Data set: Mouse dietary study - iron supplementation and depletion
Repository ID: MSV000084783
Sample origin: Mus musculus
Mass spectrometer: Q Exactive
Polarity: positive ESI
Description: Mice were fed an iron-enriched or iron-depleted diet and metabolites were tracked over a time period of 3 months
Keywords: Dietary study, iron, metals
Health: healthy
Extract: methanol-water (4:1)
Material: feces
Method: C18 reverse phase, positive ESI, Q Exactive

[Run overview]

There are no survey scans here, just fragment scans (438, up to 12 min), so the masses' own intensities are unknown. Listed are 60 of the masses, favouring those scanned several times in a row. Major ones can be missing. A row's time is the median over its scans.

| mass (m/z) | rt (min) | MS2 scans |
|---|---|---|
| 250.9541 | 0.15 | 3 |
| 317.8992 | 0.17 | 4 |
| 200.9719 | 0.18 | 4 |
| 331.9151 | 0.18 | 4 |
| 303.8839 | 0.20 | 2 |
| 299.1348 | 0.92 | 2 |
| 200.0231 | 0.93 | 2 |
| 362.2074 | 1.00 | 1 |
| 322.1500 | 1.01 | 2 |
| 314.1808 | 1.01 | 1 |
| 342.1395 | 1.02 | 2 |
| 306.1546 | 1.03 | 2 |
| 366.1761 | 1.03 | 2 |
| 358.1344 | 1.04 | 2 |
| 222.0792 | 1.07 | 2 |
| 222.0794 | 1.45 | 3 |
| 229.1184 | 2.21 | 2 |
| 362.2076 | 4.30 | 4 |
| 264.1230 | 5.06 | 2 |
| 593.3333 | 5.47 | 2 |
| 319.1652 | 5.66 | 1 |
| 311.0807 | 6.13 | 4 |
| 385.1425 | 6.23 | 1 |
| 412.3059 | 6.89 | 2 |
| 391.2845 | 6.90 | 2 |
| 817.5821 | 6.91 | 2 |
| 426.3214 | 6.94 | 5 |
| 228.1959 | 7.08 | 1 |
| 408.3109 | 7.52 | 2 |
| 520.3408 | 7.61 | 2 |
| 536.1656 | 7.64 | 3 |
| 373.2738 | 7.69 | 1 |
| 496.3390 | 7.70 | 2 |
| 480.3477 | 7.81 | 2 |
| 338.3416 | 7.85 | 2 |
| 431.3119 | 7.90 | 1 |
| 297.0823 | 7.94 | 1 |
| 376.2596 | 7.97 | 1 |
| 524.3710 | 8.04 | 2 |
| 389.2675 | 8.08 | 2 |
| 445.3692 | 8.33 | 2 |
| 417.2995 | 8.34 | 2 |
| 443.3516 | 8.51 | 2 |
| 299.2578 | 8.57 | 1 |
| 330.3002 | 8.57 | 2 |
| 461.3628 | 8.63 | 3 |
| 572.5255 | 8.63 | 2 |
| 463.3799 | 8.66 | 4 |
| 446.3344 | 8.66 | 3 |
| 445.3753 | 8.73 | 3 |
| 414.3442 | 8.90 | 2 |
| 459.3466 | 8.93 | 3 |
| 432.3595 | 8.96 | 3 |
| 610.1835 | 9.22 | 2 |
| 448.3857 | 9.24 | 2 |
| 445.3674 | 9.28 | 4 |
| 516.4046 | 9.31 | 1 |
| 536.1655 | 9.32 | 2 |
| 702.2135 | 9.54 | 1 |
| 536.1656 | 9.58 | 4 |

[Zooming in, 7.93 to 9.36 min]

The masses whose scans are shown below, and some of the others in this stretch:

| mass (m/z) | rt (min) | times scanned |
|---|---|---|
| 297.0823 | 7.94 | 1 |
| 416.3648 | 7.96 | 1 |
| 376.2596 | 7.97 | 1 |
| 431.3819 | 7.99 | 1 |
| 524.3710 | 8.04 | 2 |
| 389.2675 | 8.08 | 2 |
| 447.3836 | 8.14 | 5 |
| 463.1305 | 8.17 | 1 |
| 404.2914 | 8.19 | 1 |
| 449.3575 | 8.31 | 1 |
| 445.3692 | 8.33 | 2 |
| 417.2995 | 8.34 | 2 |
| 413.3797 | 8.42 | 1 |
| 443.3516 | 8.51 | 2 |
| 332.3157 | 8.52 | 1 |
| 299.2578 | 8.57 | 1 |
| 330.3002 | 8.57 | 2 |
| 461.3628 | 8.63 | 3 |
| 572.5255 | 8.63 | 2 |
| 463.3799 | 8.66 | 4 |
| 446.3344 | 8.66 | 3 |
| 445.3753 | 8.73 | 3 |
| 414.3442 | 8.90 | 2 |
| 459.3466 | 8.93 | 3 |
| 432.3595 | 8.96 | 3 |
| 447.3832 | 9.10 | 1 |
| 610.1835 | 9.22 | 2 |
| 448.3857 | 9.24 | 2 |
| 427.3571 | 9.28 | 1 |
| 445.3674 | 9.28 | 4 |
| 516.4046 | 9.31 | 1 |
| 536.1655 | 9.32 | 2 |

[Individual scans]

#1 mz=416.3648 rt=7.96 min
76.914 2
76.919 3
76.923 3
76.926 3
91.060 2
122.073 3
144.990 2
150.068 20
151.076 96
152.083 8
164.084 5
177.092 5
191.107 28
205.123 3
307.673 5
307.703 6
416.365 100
Fragments with one fitting formula: 152.083 C7H10N3O+. Tentative formulas, best first: C24H51NO2P+, score 0.16.

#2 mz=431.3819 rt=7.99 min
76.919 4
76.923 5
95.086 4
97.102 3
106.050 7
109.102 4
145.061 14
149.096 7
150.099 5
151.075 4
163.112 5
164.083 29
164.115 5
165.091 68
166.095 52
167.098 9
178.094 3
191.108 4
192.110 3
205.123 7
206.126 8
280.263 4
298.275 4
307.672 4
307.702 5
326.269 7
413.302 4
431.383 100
Fragments with one fitting formula: 149.096 C10H13O+, 145.061 C5H9N2O3+, 109.102 C8H13+, 106.050 C3H8NO3+, 95.086 C7H11+.

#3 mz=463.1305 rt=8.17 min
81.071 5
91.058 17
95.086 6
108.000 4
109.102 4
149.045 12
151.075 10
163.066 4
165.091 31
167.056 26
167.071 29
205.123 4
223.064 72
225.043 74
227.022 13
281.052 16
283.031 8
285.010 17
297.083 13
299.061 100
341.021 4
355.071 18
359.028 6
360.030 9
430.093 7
Fragments with one fitting formula: 167.071 C9H11O3+, 95.086 C7H11+. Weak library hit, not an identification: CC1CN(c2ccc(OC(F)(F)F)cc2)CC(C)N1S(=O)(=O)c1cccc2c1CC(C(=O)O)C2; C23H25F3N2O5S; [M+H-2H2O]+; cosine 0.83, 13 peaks.

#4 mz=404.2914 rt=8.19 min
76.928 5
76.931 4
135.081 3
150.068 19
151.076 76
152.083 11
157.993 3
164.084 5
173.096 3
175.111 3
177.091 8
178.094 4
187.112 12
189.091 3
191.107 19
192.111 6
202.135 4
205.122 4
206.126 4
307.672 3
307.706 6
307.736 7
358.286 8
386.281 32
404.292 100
Losses from the precursor: H2O to 386.281. Tentative formulas, best first: C23H38N3O3+, score 0.85. Top candidate: [M+H]+ of C23H37N3O3. Assuming C23H38N3O3+: assigned ions: 386.281 C23H36N3O2+, 358.286 C22H36N3O+, 205.122 C13H17O2+, 202.135 C12H16N3+, 191.107 C12H15O2+, 189.091 C12H13O2+, 187.112 C13H15O+, 177.091 C11H13O2+, 175.111 C12H15O+, 152.083 C7H10N3O+, 151.076 C9H11O2+.

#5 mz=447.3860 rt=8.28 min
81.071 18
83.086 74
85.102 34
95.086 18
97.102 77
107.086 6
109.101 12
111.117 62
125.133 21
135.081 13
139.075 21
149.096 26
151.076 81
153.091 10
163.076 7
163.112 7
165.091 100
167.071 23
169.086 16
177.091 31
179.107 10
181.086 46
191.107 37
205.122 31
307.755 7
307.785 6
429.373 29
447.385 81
Fragments with one fitting formula: 163.112 C11H15O+, 149.096 C10H13O+, 135.081 C9H11O+, 125.133 C9H17+, 111.117 C8H15+, 109.101 C8H13+, 107.086 C8H11+, 97.102 C7H13+, 95.086 C7H11+, 85.102 C6H13+, 83.086 C6H11+, 81.071 C6H9+. Tentative formulas, best first: C26H55O3S+, score 0.38.

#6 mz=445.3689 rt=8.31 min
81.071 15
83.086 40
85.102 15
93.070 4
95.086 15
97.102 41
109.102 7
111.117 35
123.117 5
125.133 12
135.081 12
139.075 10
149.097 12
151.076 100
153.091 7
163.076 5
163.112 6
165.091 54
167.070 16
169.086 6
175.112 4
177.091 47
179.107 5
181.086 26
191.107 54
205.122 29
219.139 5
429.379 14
Ion formula probably C29H49O3+. Confidence 0.78. Class: Prenol lipids.
Annotated peaks: 219.139 C14H19O2+; 205.122 C13H17O2+; 191.107 C12H15O2+; 181.086 C10H13O3+; 179.107 C11H15O2+; 177.091 C11H13O2+; 175.112 C12H15O+; 169.086 C9H13O3+; 167.070 C9H11O3+; 165.091 C10H13O2+; 163.112 C11H15O+; 163.076 C10H11O2+; 153.091 C9H13O2+; 151.076 C9H11O2+; 149.097 C10H13O+; 139.075 C8H11O2+; 135.081 C9H11O+; 125.133 C9H17+; 123.117 C9H15+; 111.117 C8H15+; 109.102 C8H13+; 97.102 C7H13+; 95.086 C7H11+; 93.070 C7H9+; 85.102 C6H13+; 83.086 C6H11+; 81.071 C6H9+
Chance of each structure for C29H48O3 [M+H]+: Cc1c(C)c2c(c(C)c1O)CC(=O)C(C)(CCCC(C)CCCC(C)CCCC(C)C)O2, p=0.04; Cc1c(C)c2c(c(C)c1O)CCC(C)(CCCC(C)CCCC(C)CCCC1(C)CO1)O2 (in silico), p=0.03; Cc1c(C)c2c(c(C)c1O)CCC(C)(CCCC(C)CCCC(C)CCCC(C)C=O)O2 (in silico), p=0.03; none of these, p=0.90

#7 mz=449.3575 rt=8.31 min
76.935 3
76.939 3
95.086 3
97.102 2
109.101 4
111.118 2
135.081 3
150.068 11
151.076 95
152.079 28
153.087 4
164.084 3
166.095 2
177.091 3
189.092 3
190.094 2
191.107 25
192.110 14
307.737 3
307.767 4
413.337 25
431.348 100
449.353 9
Losses from the precursor: H2O to 431.348, 2 H2O to 413.337. Tentative formulas, best first: C23H49N2O6+, score 0.42.

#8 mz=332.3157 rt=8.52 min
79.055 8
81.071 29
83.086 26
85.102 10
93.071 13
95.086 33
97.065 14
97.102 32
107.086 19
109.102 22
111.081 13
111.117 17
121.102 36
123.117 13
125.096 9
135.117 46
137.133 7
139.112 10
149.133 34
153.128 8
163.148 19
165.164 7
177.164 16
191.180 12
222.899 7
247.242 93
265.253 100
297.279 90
Likely formula C19H38O3 ([M+NH4]+, ion C19H42NO3+). Confidence 0.98.
Annotated peaks: 297.279 C19H37O2+ loss of H2O + NH3; 265.253 C18H33O+; 247.242 C18H31+; 177.164 C13H21+; 165.164 C12H21+; 163.148 C12H19+; 153.128 C10H17O+; 149.133 C11H17+; 139.112 C9H15O+; 137.133 C10H17+; 135.117 C10H15+; 125.096 C8H13O+; 123.117 C9H15+; 121.102 C9H13+; 111.117 C8H15+; 111.081 C7H11O+; 109.102 C8H13+; 107.086 C8H11+; 97.102 C7H13+; 97.065 C6H9O+; 95.086 C7H11+; 93.071 C7H9+; 85.102 C6H13+; 83.086 C6H11+; 81.071 C6H9+; 79.055 C6H7+
Chance of each structure for C19H38O3 [M+NH4]+: Methyl 12-hydroxyoctadecanoate, CCCCCCC(O)CCCCCCCCCCC(=O)OC, p=0.14; methyl 10-hydroxyoctadecanoate, CCCCCCCCC(O)CCCCCCCCC(=O)OC, p=0.10; methyl (9R)-9-hydroxyoctadecanoate, CCCCCCCCCC(O)CCCCCCCC(=O)OC, p=0.08; methyl 11-hydroxyoctadecanoate, CCCCCCCC(O)CCCCCCCCCC(=O)OC, p=0.07; methyl 13-hydroxyoctadecanoate, CCCCCC(O)CCCCCCCCCCCC(=O)OC, p=0.03; none of these, p=0.58

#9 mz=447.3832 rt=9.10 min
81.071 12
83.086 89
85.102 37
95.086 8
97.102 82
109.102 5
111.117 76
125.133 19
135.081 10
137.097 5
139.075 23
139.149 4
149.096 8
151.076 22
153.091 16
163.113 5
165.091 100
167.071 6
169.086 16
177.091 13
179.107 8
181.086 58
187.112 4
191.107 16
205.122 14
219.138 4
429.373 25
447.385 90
Ion formula C29H51O3+; adduct and structure open. Confidence 1.00.
Annotated peaks: 447.385 C29H51O3+ (precursor); 429.373 C29H49O2+ loss of H2O; 219.138 C14H19O2+; 205.122 C13H17O2+; 191.107 C12H15O2+; 181.086 C10H13O3+; 179.107 C11H15O2+; 177.091 C11H13O2+; 169.086 C9H13O3+; 167.071 C9H11O3+; 165.091 C10H13O2+; 163.113 C11H15O+; 153.091 C9H13O2+; 151.076 C9H11O2+; 149.096 C10H13O+; 139.075 C8H11O2+; 137.097 C9H13O+; 135.081 C9H11O+; 125.133 C9H17+; 111.117 C8H15+; 109.102 C8H13+; 97.102 C7H13+; 95.086 C7H11+; 85.102 C6H13+; 83.086 C6H11+; 81.071 C6H9+

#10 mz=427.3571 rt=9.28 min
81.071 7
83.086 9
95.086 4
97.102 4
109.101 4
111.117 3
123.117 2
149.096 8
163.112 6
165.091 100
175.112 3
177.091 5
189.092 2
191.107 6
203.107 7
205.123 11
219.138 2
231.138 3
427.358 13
Ion formula C29H47O2+; adduct and structure open. Confidence 1.00. Class: Prenol lipids.
Annotated peaks: 427.358 C29H47O2+ (precursor); 205.123 C13H17O2+; 203.107 C13H15O2+; 191.107 C12H15O2+; 177.091 C11H13O2+; 165.091 C10H13O2+; 163.112 C11H15O+; 149.096 C10H13O+; 95.086 C7H11+; 83.086 C6H11+; 81.071 C6H9+

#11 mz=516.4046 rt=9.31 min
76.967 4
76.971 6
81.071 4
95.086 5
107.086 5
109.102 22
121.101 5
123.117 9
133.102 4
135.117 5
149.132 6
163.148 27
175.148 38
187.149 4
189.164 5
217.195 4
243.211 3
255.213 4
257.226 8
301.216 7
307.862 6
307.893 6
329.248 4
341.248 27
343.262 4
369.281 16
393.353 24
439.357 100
Ion formula C32H54NO4+; adduct and structure open. Confidence 1.00.
Annotated peaks: 439.357 C30H47O2+ loss of C2H7NO2; 393.353 C29H45+ loss of C3H9NO4; 369.281 C25H37O2+ loss of C7H17NO2; 341.248 C23H33O2+ loss of C9H21NO2; 257.226 C19H29+; 189.164 C14H21+; 175.148 C13H19+; 163.148 C12H19+; 149.132 C11H17+; 135.117 C10H15+; 133.102 C10H13+; 123.117 C9H15+; 121.101 C9H13+; 109.102 C8H13+; 107.086 C8H11+; 95.086 C7H11+

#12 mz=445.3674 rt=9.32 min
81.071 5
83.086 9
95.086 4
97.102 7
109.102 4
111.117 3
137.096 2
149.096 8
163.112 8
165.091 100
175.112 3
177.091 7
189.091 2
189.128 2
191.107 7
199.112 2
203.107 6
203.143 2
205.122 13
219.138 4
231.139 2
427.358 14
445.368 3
Ion formula C29H49O3+; adduct and structure open. Confidence 1.00. Class: Prenol lipids.
Annotated peaks: 445.368 C29H49O3+ (precursor); 427.358 C29H47O2+ loss of H2O; 205.122 C13H17O2+; 203.107 C13H15O2+; 191.107 C12H15O2+; 177.091 C11H13O2+; 165.091 C10H13O2+; 163.112 C11H15O+; 149.096 C10H13O+; 97.102 C7H13+; 95.086 C7H11+; 83.086 C6H11+; 81.071 C6H9+

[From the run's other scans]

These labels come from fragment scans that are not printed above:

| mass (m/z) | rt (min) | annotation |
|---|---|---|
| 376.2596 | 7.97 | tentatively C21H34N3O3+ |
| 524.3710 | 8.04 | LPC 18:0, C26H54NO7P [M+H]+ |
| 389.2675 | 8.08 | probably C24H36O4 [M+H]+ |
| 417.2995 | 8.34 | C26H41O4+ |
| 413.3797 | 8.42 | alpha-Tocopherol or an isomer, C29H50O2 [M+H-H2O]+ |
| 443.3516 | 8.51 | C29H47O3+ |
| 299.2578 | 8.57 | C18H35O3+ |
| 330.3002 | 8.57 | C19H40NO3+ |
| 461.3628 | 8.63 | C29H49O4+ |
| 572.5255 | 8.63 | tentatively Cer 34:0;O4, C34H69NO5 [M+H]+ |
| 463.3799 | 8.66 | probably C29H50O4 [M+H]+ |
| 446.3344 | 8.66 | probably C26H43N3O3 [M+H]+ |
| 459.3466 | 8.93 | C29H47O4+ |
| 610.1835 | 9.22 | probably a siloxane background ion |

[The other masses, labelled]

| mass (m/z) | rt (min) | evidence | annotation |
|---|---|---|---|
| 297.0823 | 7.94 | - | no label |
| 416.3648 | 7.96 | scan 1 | no label |
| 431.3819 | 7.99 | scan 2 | no label |
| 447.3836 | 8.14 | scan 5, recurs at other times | no label (perhaps background, or a peak's tail) |
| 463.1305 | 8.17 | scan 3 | no label |
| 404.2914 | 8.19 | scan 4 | no label |
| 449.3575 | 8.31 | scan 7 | no label |
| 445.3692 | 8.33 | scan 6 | tentatively C29H49O3+ |
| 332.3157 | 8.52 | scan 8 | probably C19H38O3 [M+NH4]+ |
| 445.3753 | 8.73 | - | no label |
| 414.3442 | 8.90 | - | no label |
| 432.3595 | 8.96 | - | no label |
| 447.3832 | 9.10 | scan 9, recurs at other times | C29H51O3+ (perhaps background, or a peak's tail) |
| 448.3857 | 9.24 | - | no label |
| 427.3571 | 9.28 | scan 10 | C29H47O2+ |
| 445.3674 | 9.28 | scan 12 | C29H49O3+ |
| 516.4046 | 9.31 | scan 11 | C32H54NO4+ |
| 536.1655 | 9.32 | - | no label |